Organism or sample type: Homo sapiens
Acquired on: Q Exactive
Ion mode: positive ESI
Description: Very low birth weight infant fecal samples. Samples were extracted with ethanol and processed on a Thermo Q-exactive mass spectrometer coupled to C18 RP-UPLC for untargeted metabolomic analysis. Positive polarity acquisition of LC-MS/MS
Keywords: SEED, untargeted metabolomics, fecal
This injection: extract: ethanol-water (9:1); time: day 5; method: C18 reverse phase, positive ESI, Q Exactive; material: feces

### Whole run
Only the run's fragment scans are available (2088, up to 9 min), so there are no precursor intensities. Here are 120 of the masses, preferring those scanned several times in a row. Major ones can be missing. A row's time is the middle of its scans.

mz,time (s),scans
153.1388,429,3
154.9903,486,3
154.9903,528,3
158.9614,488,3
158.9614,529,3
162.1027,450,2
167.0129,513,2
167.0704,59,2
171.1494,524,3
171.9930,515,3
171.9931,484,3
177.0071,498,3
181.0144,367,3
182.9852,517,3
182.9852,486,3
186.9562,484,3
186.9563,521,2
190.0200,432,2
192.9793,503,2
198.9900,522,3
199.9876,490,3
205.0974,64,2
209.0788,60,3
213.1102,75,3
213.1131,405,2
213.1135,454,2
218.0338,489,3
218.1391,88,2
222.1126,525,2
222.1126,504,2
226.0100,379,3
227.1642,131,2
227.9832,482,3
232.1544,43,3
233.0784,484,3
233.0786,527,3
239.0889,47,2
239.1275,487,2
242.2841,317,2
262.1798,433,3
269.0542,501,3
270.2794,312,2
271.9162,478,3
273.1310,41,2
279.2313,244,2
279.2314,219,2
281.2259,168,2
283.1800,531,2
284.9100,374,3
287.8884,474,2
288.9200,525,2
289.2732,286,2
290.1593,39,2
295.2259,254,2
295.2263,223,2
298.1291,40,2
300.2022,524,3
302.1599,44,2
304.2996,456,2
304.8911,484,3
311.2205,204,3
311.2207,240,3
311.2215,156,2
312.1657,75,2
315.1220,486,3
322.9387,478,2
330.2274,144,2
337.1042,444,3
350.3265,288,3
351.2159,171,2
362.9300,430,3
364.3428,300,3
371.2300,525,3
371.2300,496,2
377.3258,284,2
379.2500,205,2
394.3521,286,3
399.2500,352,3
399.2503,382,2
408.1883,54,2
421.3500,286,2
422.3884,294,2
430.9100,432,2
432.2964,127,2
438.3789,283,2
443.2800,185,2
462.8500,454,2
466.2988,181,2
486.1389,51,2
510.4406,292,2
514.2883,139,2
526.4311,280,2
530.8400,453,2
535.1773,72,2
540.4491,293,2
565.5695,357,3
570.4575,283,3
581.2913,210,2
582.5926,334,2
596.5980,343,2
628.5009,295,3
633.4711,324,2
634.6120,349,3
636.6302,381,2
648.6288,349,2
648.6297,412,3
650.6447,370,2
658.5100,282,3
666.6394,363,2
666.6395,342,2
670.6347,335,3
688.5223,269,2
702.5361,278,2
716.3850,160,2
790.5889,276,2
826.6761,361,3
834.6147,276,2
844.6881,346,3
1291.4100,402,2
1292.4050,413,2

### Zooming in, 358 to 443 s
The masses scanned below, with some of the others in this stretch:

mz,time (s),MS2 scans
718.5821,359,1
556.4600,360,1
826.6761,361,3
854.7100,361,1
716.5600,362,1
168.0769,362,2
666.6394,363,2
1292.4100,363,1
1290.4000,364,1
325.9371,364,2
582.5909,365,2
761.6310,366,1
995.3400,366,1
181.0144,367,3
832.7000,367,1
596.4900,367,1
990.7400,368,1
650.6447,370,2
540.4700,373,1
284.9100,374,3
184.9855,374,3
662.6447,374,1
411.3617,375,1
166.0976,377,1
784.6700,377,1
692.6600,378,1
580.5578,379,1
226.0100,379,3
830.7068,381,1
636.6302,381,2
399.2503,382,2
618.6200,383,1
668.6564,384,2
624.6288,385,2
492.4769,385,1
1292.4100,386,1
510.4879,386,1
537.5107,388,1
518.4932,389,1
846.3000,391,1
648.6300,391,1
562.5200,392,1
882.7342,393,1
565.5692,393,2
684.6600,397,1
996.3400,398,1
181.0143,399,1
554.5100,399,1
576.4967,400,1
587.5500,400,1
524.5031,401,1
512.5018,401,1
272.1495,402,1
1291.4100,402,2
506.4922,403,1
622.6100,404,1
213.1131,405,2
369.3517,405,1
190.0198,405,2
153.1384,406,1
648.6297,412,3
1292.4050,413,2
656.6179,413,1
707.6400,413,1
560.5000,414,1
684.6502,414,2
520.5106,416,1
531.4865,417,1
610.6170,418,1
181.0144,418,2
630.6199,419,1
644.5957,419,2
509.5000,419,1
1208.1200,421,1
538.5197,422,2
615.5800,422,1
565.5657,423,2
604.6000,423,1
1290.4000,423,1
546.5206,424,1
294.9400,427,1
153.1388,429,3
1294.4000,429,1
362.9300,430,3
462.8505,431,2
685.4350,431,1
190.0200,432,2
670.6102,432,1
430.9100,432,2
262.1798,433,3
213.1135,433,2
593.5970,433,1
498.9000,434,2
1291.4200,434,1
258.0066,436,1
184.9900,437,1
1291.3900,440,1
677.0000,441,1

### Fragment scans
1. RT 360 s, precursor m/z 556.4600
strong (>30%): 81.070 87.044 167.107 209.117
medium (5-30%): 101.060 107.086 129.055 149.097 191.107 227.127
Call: Likely formula C32H58O6 ([M+NH4]+, ion C32H62NO6+).
Annotated peaks: 81.070 = C6H9+; 87.044 = C4H7O2+; 101.060 = C5H9O2+; 107.086 = C8H11+; 129.055 = C6H9O3+; 149.097 = C10H13O+; 167.107 = C10H15O2+; 191.107 = C12H15O2+; 209.117 = C12H17O3+; 227.127 = C12H19O4+

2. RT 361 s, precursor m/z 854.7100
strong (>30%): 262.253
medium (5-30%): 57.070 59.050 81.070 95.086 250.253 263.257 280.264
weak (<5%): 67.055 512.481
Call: Probably HexCer 44:2;O3, C50H95NO9, as [M+H]+.
Annotated peaks: 57.070 = C4H9+; 59.050 = C3H7O+; 67.055 = C5H7+; 81.070 = C6H9+; 95.086 = C7H11+; 250.253 = C17H32N+; 262.253 = C18H32N+; 280.264 = C18H34NO+

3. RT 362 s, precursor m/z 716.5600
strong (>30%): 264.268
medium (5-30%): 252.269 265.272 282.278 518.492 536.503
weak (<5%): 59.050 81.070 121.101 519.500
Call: Probably HexCer 34:1;O3, C40H77NO9, as [M+H]+.
Annotated peaks: 81.070 = C6H9+; 252.269 = C17H34N+; 264.268 = C18H34N+; 282.278 = C18H36NO+; 518.492 = C34H64NO2+ (loss of C6H14O7); 536.503 = C34H66NO3+ (loss of C6H12O6)

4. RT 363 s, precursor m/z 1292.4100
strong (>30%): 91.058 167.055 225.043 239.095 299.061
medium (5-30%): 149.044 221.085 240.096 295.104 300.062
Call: Reads as siloxane background ion.

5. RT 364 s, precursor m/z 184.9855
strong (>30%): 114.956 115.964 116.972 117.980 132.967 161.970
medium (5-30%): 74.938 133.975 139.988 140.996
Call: Reads as inorganic or metal-containing ion.

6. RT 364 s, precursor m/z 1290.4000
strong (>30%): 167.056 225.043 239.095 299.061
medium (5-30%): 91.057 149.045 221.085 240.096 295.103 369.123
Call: Reads as siloxane background ion.

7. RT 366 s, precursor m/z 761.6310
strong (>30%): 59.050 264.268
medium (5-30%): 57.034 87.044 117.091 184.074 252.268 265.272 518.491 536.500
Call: Tentatively the lipid HexCer 36:1;O3 (C42H81NO9, [M+NH4]+).
Annotated peaks: 57.034 = C3H5O+; 59.050 = C3H7O+; 87.044 = C4H7O2+; 117.091 = C6H13O2+; 252.268 = C17H34N+; 264.268 = C18H34N+; 536.500 = C34H66NO3+

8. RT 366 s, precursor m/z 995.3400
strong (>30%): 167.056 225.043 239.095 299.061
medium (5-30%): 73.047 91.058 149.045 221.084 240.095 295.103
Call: Reads as siloxane background ion.

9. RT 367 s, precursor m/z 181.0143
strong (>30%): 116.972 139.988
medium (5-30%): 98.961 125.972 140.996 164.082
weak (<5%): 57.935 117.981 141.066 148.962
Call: Reads as inorganic or metal-containing ion.

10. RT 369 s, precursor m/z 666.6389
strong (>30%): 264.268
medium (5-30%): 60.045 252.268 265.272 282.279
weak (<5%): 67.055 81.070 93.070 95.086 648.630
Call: Probably Cer 42:1;O3, C42H83NO4, as [M+H]+.
Annotated peaks: 60.045 = C2H6NO+; 81.070 = C6H9+; 95.086 = C7H11+; 252.268 = C17H34N+; 264.268 = C18H34N+; 282.279 = C18H36NO+

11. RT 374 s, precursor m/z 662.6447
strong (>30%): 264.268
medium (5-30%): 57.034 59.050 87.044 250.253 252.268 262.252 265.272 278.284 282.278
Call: Lipid: Cer 18:1;O2/25:1 (C43H83NO3, [M+H]+).
Annotated peaks: 57.034 = C3H5O+; 59.050 = C3H7O+; 87.044 = C4H7O2+; 250.253 = C17H32N+; 252.268 = C17H34N+; 262.252 = C18H32N+; 264.268 = C18H34N+; 278.284 = C19H36N+; 282.278 = C18H36NO+

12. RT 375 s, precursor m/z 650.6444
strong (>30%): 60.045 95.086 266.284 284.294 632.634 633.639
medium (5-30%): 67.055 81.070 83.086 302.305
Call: Ion formula C42H84NO3+; adduct and structure open. Class: Sphingolipids.
Annotated peaks: 60.045 = C2H6NO+; 67.055 = C5H7+; 81.070 = C6H9+; 83.086 = C6H11+; 95.086 = C7H11+; 266.284 = C18H36N+; 284.294 = C18H38NO+; 302.305 = C18H40NO2+; 632.634 = C42H82NO2+ (loss of H2O)

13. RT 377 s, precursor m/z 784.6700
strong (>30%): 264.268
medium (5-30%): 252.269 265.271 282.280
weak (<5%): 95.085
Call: The fragments point to hexosylceramide: HexCer 18:1;O2/22:0, C46H89NO8, [M+H]+.
Annotated peaks: 252.269 = C17H34N+; 264.268 = C18H34N+; 282.280 = C18H36NO+

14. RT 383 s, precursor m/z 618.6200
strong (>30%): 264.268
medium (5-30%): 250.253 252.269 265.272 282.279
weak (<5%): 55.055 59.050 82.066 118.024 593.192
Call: [M+H-H2O]+ of Cer 18:1;O2/23:0, C41H81NO3 (rule-based lipid annotation).
Annotated peaks: 250.253 = C17H32N+; 252.269 = C17H34N+; 264.268 = C18H34N+; 282.279 = C18H36NO+

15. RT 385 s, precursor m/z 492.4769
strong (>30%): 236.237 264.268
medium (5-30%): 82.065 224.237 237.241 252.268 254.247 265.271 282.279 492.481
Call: ceramide; Cer 32:1;O2; C32H63NO3; [M+H-H2O]+.
Annotated peaks: 82.065 = C5H8N+; 224.237 = C15H30N+; 236.237 = C16H30N+; 252.268 = C17H34N+; 254.247 = C16H32NO+; 264.268 = C18H34N+; 282.279 = C18H36NO+; 492.481 = precursor

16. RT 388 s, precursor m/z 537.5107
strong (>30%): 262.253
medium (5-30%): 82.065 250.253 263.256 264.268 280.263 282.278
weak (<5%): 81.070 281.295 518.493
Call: By mass alone: 82.065 C5H8N+. Tentative formulas, best first: C37H65N2+, score 0.16. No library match.

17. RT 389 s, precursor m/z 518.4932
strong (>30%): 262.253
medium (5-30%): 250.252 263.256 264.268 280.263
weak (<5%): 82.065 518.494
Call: Likely formula C34H65NO3 ([M+H-H2O]+, ion C34H64NO2+). Class: Sphingolipids.
Annotated peaks: 82.065 = C5H8N+; 250.252 = C17H32N+; 262.253 = C18H32N+; 264.268 = C18H34N+; 280.263 = C18H34NO+; 518.494 = precursor

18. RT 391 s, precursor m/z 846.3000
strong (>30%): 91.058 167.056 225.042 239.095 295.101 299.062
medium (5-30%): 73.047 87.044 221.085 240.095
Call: Reads as siloxane background ion.

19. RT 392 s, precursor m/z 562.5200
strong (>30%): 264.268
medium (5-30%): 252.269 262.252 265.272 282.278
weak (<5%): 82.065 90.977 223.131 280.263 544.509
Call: Level 3: Cer 18:1;O2/18:2 | C36H67NO3 | [M+H]+. Double-bond positions are not determined.
Annotated peaks: 252.269 = C17H34N+; 262.252 = C18H32N+; 264.268 = C18H34N+; 282.278 = C18H36NO+

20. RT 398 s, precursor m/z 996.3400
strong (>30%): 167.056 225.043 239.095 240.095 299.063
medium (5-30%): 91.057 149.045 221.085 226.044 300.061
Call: Reads as siloxane background ion.

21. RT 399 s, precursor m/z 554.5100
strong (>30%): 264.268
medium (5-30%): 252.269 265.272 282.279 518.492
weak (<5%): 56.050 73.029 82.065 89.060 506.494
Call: Likely formula C34H67NO4 ([M+H]+, ion C34H68NO4+).
Annotated peaks: 252.269 = C17H34N+; 264.268 = C18H34N+; 282.279 = C18H36NO+; 506.494 = C33H64NO2+ (loss of CH4O2); 518.492 = C34H64NO2+ (loss of 2 H2O)

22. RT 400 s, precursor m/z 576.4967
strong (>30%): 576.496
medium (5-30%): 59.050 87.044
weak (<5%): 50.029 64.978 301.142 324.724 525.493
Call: Lipid Cer 34:1;O3 (C34H67NO4, [M+Na]+); chains and positions are not fixed. Another ion of the same compound would help confirm this.
Annotated peaks: 59.050 = C3H7O+; 87.044 = C4H7O2+; 576.496 = precursor

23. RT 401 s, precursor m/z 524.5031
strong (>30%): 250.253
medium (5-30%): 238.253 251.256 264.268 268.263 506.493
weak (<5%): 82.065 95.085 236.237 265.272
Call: Likely formula C33H65NO3 ([M+H]+, ion C33H66NO3+). Class: Sphingolipids.
Annotated peaks: 238.253 = C16H32N+; 250.253 = C17H32N+; 264.268 = C18H34N+; 268.263 = C17H34NO+; 506.493 = C33H64NO2+ (loss of H2O)

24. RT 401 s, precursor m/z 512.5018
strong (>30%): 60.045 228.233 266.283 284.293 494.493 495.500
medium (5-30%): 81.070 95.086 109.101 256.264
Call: Likely formula C32H65NO3 ([M+H]+, ion C32H66NO3+). Class: Sphingolipids.
Annotated peaks: 60.045 = C2H6NO+; 81.070 = C6H9+; 95.086 = C7H11+; 109.101 = C8H13+; 228.233 = C14H30NO+; 256.264 = C16H34NO+; 266.283 = C18H36N+; 284.293 = C18H38NO+; 494.493 = C32H64NO2+ (loss of H2O)

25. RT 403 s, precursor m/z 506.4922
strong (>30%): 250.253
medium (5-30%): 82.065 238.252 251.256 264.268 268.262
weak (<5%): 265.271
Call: Comes out with scan 23, and the two masses fit one molecule, C33H65NO3, as [M+H]+ there and [M+H-H2O]+ here. That would make the ion C33H64NO2+.
Annotated peaks: 82.065 = C5H8N+; 238.252 = C16H32N+; 250.253 = C17H32N+; 264.268 = C18H34N+; 268.262 = C17H34NO+

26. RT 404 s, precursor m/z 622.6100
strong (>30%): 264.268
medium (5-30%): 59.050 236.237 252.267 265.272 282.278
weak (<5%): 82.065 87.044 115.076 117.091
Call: Level 3: Cer 18:1;O2/22:0 | C40H79NO3 | [M+H]+.
Annotated peaks: 59.050 = C3H7O+; 82.065 = C5H8N+; 236.237 = C16H30N+; 252.267 = C17H34N+; 264.268 = C18H34N+; 282.278 = C18H36NO+

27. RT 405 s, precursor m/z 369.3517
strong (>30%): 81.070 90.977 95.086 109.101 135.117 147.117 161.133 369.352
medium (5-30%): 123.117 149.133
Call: Ion formula C27H45+; adduct and structure open. Class: Steroids and steroid derivatives.
Annotated peaks: 81.070 = C6H9+; 95.086 = C7H11+; 109.101 = C8H13+; 123.117 = C9H15+; 135.117 = C10H15+; 147.117 = C11H15+; 149.133 = C11H17+; 161.133 = C12H17+; 369.352 = precursor

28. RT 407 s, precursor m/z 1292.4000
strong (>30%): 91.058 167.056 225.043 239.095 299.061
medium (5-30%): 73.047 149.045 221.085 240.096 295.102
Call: Reads as siloxane background ion.

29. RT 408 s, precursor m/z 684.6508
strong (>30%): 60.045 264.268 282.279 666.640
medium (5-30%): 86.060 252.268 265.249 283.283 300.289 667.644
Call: Ion formula C42H86NO5+; adduct and structure open. Class: Sphingolipids.
Annotated peaks: 60.045 = C2H6NO+; 86.060 = C4H8NO+; 252.268 = C17H34N+; 264.268 = C18H34N+; 282.279 = C18H36NO+; 300.289 = C18H38NO2+; 666.640 = C42H84NO4+ (loss of H2O)

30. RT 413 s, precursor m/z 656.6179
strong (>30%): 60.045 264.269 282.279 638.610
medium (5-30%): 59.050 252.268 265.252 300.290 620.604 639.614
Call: Likely formula C40H81NO5 ([M+H]+, ion C40H82NO5+). Class: Sphingolipids.
Annotated peaks: 59.050 = C3H7O+; 60.045 = C2H6NO+; 252.268 = C17H34N+; 264.269 = C18H34N+; 265.252 = C18H33O+; 282.279 = C18H36NO+; 300.290 = C18H38NO2+; 638.610 = C40H80NO4+ (loss of H2O)

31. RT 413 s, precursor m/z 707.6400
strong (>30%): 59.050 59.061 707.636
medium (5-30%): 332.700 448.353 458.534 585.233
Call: By mass alone: 59.061 C2H7N2+, 59.050 C3H7O+. No formula scored well. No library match.

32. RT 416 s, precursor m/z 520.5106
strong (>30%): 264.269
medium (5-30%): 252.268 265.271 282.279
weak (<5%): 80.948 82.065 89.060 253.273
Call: ceramide; Cer 18:1;O2/16:0; C34H67NO3; [M+H-H2O]+.
Annotated peaks: 252.268 = C17H34N+; 264.269 = C18H34N+; 282.279 = C18H36NO+

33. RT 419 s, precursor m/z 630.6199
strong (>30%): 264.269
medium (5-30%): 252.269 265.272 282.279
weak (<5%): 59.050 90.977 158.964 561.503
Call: The fragments point to ceramide: Cer 18:1;O2/24:1, C42H81NO3, [M+H-H2O]+. Double-bond positions are not determined.
Annotated peaks: 252.269 = C17H34N+; 264.269 = C18H34N+; 282.279 = C18H36NO+

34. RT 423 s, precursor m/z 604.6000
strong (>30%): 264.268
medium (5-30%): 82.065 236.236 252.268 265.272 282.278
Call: Fragments are those of a ceramide. Mass fits Cer 18:1;O2/22:0, C40H79NO3, as [M+H-H2O]+. Double-bond positions are not determined.
Annotated peaks: 82.065 = C5H8N+; 236.236 = C16H30N+; 252.268 = C17H34N+; 264.268 = C18H34N+; 282.278 = C18H36NO+

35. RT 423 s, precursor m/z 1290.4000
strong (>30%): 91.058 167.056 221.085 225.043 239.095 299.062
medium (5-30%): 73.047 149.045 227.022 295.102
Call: Reads as siloxane background ion.

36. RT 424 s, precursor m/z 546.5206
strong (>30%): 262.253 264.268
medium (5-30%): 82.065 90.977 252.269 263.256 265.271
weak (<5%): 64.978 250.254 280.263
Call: Likely formula C36H69NO3 ([M+H-H2O]+, ion C36H68NO2+). Class: Sphingolipids.
Annotated peaks: 82.065 = C5H8N+; 250.254 = C17H32N+; 252.269 = C17H34N+; 262.253 = C18H32N+; 264.268 = C18H34N+; 280.263 = C18H34NO+

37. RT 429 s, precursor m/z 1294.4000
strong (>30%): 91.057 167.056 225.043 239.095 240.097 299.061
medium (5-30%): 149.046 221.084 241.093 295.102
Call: Reads as siloxane background ion.

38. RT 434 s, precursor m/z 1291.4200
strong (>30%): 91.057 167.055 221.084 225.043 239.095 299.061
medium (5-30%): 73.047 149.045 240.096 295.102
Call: Reads as siloxane background ion.

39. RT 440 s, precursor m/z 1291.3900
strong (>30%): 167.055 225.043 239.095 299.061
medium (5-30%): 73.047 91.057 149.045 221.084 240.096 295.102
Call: Reads as siloxane background ion.

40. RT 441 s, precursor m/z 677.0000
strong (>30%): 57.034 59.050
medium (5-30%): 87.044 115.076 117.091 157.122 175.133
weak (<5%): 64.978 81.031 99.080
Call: By mass alone: 87.044 C4H7O2+, 59.050 C3H7O+, 57.034 C3H5O+. No formula scored well. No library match.

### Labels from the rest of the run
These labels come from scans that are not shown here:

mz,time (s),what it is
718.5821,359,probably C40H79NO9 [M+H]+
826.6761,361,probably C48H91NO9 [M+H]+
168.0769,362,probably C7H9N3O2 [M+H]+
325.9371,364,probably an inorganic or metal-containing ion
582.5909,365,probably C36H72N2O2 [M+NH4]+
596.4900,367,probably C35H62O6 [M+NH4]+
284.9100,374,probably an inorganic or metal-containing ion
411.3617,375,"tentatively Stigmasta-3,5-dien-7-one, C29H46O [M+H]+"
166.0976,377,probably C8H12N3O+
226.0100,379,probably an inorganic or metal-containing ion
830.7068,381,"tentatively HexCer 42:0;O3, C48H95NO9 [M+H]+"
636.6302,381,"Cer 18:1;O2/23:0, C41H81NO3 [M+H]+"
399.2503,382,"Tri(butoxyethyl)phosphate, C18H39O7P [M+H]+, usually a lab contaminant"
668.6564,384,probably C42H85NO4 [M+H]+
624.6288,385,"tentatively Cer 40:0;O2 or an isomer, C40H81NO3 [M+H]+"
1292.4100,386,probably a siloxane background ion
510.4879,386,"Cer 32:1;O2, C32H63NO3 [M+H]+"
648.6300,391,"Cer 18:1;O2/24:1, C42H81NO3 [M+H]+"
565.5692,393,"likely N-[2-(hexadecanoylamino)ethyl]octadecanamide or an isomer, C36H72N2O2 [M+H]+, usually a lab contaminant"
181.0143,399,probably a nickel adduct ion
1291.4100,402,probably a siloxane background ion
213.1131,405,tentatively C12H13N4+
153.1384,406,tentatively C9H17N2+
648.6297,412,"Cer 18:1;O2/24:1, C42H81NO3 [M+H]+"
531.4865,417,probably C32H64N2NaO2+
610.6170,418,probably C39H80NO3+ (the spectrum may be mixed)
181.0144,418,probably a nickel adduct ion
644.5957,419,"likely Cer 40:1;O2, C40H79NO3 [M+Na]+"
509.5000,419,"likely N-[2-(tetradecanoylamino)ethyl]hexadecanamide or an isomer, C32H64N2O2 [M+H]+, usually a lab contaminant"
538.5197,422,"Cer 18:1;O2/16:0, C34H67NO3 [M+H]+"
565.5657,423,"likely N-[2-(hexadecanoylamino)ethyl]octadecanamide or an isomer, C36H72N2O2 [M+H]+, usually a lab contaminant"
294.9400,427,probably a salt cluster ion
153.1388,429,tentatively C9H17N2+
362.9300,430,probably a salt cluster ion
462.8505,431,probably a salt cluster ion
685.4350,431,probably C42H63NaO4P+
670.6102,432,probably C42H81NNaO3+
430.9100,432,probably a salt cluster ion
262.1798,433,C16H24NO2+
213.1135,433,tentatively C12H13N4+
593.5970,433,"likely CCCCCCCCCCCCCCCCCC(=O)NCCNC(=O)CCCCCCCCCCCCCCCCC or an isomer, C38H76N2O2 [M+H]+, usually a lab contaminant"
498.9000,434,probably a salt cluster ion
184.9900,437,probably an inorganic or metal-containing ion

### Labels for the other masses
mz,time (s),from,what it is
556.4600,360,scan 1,probably C32H58O6 [M+NH4]+
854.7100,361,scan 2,"likely HexCer 44:2;O3, C50H95NO9 [M+H]+"
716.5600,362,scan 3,"likely HexCer 34:1;O3, C40H77NO9 [M+H]+"
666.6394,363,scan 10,"likely Cer 42:1;O3, C42H83NO4 [M+H]+"
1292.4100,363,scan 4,probably a siloxane background ion
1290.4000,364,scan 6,probably a siloxane background ion
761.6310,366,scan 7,"tentatively HexCer 36:1;O3, C42H81NO9 [M+NH4]+"
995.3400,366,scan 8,probably a siloxane background ion
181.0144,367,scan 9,probably an inorganic or metal-containing ion
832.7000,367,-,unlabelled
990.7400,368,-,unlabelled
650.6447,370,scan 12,C42H84NO3+
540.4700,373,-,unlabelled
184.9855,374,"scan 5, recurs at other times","probably an inorganic or metal-containing ion (perhaps background, or a peak's tail)"
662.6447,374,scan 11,"Cer 18:1;O2/25:1, C43H83NO3 [M+H]+"
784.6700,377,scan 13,"HexCer 18:1;O2/22:0, C46H89NO8 [M+H]+"
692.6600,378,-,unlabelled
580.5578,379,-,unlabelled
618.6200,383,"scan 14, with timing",probably [M+H-H2O]+ of the molecule that gives 636.6302 (Cer 18:1;O2/23:0)
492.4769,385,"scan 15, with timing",probably [M+H-H2O]+ of the molecule that gives 510.4879 (Cer 32:1;O2)
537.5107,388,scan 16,unlabelled
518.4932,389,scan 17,probably C34H65NO3 [M+H-H2O]+
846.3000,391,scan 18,probably a siloxane background ion
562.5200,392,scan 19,"Cer 18:1;O2/18:2, C36H67NO3 [M+H]+"
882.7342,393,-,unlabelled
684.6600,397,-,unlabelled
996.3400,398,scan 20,probably a siloxane background ion
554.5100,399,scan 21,probably C34H67NO4 [M+H]+
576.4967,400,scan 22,"likely Cer 34:1;O3, C34H67NO4 [M+Na]+"
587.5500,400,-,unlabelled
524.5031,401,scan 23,probably C33H65NO3 [M+H]+
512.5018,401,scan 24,probably C32H65NO3 [M+H]+
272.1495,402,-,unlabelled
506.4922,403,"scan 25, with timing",probably [M+H-H2O]+ of the molecule that gives 524.5031 (C33H65NO3)
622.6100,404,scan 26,"Cer 18:1;O2/22:0, C40H79NO3 [M+H]+"
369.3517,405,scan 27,C27H45+
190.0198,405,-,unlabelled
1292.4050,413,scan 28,probably a siloxane background ion
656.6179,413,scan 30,probably C40H81NO5 [M+H]+
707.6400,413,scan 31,unlabelled
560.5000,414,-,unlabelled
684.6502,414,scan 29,C42H86NO5+
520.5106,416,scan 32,"Cer 18:1;O2/16:0, C34H67NO3 [M+H-H2O]+"
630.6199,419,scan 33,"Cer 18:1;O2/24:1, C42H81NO3 [M+H-H2O]+"
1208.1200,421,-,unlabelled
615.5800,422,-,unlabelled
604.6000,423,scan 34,"Cer 18:1;O2/22:0, C40H79NO3 [M+H-H2O]+"
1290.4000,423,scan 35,probably a siloxane background ion
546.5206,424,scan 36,probably C36H69NO3 [M+H-H2O]+
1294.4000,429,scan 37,probably a siloxane background ion
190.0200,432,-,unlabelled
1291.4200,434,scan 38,probably a siloxane background ion
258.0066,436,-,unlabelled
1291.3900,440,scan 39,probably a siloxane background ion
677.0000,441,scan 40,unlabelled

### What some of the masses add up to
- At 381 s, 2 masses probably come from one molecule, Cer 18:1;O2/23:0 (C41H81NO3): 636.6302 [M+H]+ and 618.6200 [M+H-H2O]+.
- At 386 s, 2 masses probably come from one molecule, Cer 32:1;O2 (C32H63NO3): 510.4879 [M+H]+ and 492.4769 [M+H-H2O]+.
- At 401 s, 2 masses probably come from one molecule, C33H65NO3: 524.5031 [M+H]+ and 506.4922 [M+H-H2O]+.